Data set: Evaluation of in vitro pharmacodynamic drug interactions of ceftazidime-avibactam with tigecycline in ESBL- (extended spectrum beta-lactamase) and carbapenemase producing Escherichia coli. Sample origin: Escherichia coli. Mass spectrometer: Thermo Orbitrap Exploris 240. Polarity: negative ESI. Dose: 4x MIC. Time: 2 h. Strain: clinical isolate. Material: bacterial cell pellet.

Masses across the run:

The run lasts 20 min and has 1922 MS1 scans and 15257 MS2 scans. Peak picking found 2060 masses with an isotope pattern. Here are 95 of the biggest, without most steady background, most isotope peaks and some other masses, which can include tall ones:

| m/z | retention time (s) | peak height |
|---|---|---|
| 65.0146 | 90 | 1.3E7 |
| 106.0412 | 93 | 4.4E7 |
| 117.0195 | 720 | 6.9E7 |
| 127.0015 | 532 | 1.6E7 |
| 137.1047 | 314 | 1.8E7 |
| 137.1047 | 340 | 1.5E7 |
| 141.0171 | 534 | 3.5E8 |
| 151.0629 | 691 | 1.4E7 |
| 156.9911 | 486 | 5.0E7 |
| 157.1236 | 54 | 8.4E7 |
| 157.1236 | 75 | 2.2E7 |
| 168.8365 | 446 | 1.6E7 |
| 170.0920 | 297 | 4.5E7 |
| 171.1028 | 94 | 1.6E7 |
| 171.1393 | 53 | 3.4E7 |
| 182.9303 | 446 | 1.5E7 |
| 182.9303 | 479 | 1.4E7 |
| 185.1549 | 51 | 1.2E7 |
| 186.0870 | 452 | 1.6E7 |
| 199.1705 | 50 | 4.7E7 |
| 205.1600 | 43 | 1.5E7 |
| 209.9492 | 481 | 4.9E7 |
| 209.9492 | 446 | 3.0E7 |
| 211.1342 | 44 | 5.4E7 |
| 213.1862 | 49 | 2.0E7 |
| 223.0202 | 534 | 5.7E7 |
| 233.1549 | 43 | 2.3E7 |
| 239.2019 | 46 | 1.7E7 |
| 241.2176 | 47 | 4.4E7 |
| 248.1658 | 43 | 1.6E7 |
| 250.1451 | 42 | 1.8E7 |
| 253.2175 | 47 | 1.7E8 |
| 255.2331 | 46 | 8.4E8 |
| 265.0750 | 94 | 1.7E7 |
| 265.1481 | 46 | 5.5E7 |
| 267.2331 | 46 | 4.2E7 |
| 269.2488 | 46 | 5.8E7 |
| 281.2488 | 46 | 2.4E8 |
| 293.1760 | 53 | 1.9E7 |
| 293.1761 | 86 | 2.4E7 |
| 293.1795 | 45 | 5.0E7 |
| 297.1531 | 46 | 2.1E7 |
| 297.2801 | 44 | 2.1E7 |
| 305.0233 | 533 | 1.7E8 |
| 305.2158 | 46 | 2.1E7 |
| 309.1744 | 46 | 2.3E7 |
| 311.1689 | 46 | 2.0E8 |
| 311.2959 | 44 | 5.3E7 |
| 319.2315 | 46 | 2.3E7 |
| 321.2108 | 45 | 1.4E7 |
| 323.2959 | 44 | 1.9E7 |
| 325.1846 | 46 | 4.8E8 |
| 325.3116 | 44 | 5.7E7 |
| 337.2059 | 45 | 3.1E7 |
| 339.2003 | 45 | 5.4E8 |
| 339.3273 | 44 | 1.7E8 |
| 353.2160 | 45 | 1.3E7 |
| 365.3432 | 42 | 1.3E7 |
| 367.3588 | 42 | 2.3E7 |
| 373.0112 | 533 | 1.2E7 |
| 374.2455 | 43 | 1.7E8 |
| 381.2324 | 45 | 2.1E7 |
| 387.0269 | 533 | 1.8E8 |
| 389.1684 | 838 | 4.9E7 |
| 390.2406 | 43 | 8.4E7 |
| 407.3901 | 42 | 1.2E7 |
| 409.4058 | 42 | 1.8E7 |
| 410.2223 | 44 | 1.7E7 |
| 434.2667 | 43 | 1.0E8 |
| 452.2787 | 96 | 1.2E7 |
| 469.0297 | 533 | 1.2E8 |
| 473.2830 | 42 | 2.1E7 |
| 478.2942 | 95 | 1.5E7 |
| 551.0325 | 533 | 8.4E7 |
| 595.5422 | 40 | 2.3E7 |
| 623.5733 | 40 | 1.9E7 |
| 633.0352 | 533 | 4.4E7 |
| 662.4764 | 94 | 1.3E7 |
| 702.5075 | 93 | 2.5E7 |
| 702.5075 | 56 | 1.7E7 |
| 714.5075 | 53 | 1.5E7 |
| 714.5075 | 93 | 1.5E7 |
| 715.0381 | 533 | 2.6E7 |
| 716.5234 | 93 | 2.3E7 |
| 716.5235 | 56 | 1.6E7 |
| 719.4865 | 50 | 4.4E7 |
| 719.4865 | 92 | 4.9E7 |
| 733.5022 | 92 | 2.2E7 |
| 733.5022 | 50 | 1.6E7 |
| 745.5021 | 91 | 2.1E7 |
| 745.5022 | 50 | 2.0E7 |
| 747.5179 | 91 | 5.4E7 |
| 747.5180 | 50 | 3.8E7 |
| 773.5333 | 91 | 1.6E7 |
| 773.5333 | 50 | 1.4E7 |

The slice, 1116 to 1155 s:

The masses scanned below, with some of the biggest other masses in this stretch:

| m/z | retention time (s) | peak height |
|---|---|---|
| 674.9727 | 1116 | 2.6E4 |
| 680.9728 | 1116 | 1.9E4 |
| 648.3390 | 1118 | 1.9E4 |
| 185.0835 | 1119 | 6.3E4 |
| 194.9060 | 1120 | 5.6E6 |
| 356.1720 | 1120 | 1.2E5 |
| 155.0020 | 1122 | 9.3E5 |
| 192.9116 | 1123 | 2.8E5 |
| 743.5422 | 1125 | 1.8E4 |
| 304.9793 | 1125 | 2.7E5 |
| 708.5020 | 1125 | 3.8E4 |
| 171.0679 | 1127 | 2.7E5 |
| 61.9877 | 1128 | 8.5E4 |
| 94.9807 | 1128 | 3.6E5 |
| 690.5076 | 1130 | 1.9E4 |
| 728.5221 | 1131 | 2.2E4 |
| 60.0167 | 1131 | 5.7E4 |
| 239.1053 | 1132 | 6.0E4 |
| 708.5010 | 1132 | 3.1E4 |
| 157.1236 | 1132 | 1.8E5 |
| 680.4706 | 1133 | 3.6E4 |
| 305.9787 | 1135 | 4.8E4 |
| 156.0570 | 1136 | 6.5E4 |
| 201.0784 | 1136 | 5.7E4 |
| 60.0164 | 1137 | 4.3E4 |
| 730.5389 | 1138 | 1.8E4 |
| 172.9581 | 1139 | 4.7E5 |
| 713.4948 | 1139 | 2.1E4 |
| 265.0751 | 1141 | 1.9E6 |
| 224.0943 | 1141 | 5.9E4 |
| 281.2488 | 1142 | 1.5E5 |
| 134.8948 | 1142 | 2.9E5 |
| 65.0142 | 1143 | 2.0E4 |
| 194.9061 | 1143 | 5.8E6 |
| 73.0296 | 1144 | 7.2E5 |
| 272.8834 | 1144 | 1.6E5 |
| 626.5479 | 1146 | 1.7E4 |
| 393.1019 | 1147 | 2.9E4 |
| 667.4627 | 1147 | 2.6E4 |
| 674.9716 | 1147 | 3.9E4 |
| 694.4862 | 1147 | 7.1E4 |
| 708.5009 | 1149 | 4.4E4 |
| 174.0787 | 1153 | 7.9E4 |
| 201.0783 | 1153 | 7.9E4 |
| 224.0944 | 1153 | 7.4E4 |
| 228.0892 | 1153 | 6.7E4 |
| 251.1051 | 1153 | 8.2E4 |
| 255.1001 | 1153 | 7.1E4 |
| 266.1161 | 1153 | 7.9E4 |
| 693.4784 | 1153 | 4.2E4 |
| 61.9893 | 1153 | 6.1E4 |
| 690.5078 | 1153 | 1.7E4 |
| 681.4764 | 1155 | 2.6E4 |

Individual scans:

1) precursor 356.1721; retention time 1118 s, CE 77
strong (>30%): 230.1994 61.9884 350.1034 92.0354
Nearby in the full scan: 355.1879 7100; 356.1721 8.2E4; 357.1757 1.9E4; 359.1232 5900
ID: Ion formula probably C17H26NO7-. A better scan would help confirm this. Much of the strong signal is not assigned to this ion.

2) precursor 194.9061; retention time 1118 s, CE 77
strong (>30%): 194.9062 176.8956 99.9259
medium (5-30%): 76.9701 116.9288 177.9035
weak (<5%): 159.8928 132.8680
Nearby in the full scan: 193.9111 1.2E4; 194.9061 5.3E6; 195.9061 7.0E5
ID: Likely inorganic or metal-containing ion.

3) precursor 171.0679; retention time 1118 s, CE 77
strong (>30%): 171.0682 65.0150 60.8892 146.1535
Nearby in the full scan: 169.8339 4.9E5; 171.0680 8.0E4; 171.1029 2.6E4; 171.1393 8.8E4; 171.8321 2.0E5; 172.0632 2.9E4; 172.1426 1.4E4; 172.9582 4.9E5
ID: Ion formula probably C9H7N4-. The spectrum may be mixed.

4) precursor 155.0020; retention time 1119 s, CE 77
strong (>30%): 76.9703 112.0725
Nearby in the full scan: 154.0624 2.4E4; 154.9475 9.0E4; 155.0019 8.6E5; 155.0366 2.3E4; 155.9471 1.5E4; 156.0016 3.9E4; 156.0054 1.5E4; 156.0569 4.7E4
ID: Ion formula probably C3H7O5S-. A better scan would help confirm this.
Peaks:
  76.9703 CHO2S- (loss of C2H6O3)
Chance of each structure for C3H8O5S [M-H]-:
  methyl 2,2-dihydroxyethanesulfonate, COS(=O)(=O)CC(O)O, p=0.10
  2-hydroxypropan-2-yl hydrogen sulfate, CC(C)(O)OS(=O)(=O)O, p=0.03
  dihydroxymethyl ethanesulfonate, CCS(=O)(=O)OC(O)O, p=0.03
  not listed, p=0.84

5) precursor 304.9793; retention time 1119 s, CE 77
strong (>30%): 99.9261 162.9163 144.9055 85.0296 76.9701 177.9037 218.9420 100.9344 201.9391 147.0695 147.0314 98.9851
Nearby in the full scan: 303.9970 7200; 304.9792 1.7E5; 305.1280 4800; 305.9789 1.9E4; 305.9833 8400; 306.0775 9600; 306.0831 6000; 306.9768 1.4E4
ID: Likely inorganic or metal-containing ion.

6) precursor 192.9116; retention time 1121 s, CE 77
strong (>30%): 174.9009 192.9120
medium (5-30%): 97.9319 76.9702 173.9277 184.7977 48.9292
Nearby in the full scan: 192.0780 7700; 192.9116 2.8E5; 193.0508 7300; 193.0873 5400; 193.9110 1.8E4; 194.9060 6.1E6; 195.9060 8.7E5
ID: Likely inorganic or metal-containing ion. A better scan would help confirm this.

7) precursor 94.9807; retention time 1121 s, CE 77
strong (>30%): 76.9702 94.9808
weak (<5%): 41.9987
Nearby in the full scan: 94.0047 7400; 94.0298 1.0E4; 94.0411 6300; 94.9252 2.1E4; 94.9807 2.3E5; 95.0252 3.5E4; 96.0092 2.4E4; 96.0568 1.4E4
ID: The ion is CH3O3S-. A better scan would help confirm this.
Peaks:
  76.9702 CHO2S- (loss of H2O)
  94.9808 precursor
Chance of each structure for CH4O3S [M-H]-:
  Methanesulfonic acid, CS(=O)(=O)O, p=0.22
  C=S(=O)(O)O, p=0.05
  not listed, p=0.73

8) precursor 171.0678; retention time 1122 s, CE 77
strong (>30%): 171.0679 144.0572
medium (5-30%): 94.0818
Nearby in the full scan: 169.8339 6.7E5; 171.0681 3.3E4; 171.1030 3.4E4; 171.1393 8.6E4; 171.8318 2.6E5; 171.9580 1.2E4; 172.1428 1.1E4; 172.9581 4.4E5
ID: C9H7N4-; most likely C9H8N4 as [M-H]-. No structure assigned. A better scan would help confirm this. The spectrum may be mixed.
Peaks:
  144.0572 C8H6N3- (loss of HCN)
  171.0679 precursor

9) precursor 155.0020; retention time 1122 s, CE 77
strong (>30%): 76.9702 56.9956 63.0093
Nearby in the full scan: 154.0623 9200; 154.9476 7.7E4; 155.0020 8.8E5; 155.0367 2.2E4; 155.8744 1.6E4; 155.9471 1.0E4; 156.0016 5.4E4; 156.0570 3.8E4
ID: Ion formula probably C3H7O5S-.
Peaks:
  63.0093 CH3O3- (loss of C2H4O2S)
  76.9702 CHO2S- (loss of C2H6O3)
Chance of each structure for C3H8O5S [M-H]-:
  methyl 2,2-dihydroxyethanesulfonate, COS(=O)(=O)CC(O)O, p=0.13
  2-hydroxypropan-2-yl hydrogen sulfate, CC(C)(O)OS(=O)(=O)O, p=0.04
  dihydroxymethyl ethanesulfonate, CCS(=O)(=O)OC(O)O, p=0.03
  not listed, p=0.80

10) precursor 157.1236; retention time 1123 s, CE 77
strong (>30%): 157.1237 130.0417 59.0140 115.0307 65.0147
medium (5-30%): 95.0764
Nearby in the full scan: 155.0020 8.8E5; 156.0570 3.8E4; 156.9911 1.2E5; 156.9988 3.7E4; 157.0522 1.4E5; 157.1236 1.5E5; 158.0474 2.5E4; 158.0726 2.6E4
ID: C9H17O2-; most likely C9H18O2 as [M-H]-. No structure assigned. The spectrum may be mixed.

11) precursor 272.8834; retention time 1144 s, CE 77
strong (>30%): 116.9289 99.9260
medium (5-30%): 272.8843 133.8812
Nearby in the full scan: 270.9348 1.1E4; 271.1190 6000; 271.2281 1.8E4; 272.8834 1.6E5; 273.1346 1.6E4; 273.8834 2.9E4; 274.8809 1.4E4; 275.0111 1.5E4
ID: Likely inorganic or metal-containing ion. A better scan would help confirm this.

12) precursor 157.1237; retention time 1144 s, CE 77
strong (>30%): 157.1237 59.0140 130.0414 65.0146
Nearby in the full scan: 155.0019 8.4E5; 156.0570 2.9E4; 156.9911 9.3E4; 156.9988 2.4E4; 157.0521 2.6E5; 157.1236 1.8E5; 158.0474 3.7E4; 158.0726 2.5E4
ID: C9H17O2-; most likely C9H18O2 as [M-H]-. No structure assigned. The spectrum may be mixed.

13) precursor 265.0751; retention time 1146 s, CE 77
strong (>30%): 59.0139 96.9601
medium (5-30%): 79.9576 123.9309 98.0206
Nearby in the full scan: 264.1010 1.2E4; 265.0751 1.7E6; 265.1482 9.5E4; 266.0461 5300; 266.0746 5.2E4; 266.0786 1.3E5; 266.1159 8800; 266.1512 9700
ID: The ion is C10H17O6S-. A better scan would help confirm this.
Peaks:
  59.0139 C2H3O2-
  96.9601 HO4S-

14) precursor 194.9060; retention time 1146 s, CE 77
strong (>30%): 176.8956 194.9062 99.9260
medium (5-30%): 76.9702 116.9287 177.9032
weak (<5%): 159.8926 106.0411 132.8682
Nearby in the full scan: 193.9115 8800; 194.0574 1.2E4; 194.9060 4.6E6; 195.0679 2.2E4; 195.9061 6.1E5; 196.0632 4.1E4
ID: Likely inorganic or metal-containing ion.

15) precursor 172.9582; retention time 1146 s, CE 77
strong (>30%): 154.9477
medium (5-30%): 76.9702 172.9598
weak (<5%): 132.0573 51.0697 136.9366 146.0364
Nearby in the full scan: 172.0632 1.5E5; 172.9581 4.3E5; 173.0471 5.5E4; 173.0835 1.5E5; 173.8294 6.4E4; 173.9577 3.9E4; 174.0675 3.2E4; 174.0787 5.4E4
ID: Ion formula probably C2H5O5S2-. A better scan would help confirm this.
Peaks:
  76.9702 CHO2S- (loss of CH4O3S)
  154.9477 C2H3O4S2- (loss of H2O)
  172.9598 precursor

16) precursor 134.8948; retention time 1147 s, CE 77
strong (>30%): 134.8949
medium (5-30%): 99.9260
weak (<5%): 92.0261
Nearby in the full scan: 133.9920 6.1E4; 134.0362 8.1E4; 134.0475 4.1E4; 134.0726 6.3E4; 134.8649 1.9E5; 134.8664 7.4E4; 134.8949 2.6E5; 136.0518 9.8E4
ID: Likely inorganic or metal-containing ion. A better scan would help confirm this. The spectrum may be mixed.

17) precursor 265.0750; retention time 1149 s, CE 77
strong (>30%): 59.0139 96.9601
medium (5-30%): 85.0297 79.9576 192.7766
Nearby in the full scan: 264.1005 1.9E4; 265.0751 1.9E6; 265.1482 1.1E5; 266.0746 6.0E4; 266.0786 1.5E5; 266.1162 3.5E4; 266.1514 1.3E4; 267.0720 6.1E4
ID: Ion formula probably C10H17O6S-. A better scan would help confirm this.
Peaks:
  59.0139 C2H3O2-
  85.0297 C4H5O2-
  96.9601 HO4S-

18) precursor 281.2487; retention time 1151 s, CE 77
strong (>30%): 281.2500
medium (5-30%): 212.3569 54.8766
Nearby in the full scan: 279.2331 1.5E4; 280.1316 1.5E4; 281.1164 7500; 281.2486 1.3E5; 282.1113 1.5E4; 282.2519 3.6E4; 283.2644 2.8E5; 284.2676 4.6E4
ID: The ion is C18H33O2-. A better scan would help confirm this.

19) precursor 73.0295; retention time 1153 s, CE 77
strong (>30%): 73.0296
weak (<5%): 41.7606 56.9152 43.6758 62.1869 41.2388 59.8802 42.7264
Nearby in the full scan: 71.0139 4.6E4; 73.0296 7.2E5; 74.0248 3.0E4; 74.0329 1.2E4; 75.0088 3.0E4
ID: The ion is C3H5O2-. A better scan would help confirm this.

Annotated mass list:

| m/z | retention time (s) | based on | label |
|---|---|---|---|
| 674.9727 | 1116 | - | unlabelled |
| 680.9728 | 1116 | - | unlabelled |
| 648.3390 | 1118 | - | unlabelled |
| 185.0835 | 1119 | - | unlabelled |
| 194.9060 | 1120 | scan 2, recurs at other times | probably an inorganic or metal-containing ion (perhaps background, or a peak's tail) |
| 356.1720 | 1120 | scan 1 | tentatively C17H26NO7- (the spectrum may be mixed) |
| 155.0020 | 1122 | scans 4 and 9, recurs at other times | tentatively C3H7O5S- (perhaps background, or a peak's tail) |
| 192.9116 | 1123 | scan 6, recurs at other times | probably an inorganic or metal-containing ion (perhaps background, or a peak's tail) |
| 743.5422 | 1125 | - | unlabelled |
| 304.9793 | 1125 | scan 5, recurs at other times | probably an inorganic or metal-containing ion (perhaps background, or a peak's tail) |
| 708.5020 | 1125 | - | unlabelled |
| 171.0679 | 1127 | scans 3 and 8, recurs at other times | probably C9H8N4 [M-H]- (the spectrum may be mixed) (perhaps background, or a peak's tail) |
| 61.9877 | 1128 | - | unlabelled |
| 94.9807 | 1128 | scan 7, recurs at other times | probably CH3O3S- (perhaps background, or a peak's tail) |
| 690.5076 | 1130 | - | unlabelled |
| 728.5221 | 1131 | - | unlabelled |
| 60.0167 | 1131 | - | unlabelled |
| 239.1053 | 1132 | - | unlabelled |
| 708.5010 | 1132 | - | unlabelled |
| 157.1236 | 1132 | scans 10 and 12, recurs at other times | probably C9H18O2 [M-H]- (the spectrum may be mixed) (perhaps background, or a peak's tail) |
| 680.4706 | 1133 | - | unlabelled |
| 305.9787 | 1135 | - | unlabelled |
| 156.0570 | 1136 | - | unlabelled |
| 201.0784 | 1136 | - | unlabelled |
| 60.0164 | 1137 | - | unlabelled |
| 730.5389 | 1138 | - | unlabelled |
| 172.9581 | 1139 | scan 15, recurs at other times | tentatively C2H5O5S2- (perhaps background, or a peak's tail) |
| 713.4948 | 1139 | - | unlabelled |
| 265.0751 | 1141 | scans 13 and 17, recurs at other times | probably C10H17O6S- (perhaps background, or a peak's tail) |
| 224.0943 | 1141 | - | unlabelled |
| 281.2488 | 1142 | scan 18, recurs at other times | probably C18H33O2- (perhaps background, or a peak's tail) |
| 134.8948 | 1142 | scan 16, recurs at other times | probably an inorganic or metal-containing ion (perhaps background, or a peak's tail) |
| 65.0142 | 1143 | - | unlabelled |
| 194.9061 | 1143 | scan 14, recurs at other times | probably an inorganic or metal-containing ion (perhaps background, or a peak's tail) |
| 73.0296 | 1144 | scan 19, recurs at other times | probably C3H5O2- (perhaps background, or a peak's tail) |
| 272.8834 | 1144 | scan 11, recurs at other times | probably an inorganic or metal-containing ion (perhaps background, or a peak's tail) |
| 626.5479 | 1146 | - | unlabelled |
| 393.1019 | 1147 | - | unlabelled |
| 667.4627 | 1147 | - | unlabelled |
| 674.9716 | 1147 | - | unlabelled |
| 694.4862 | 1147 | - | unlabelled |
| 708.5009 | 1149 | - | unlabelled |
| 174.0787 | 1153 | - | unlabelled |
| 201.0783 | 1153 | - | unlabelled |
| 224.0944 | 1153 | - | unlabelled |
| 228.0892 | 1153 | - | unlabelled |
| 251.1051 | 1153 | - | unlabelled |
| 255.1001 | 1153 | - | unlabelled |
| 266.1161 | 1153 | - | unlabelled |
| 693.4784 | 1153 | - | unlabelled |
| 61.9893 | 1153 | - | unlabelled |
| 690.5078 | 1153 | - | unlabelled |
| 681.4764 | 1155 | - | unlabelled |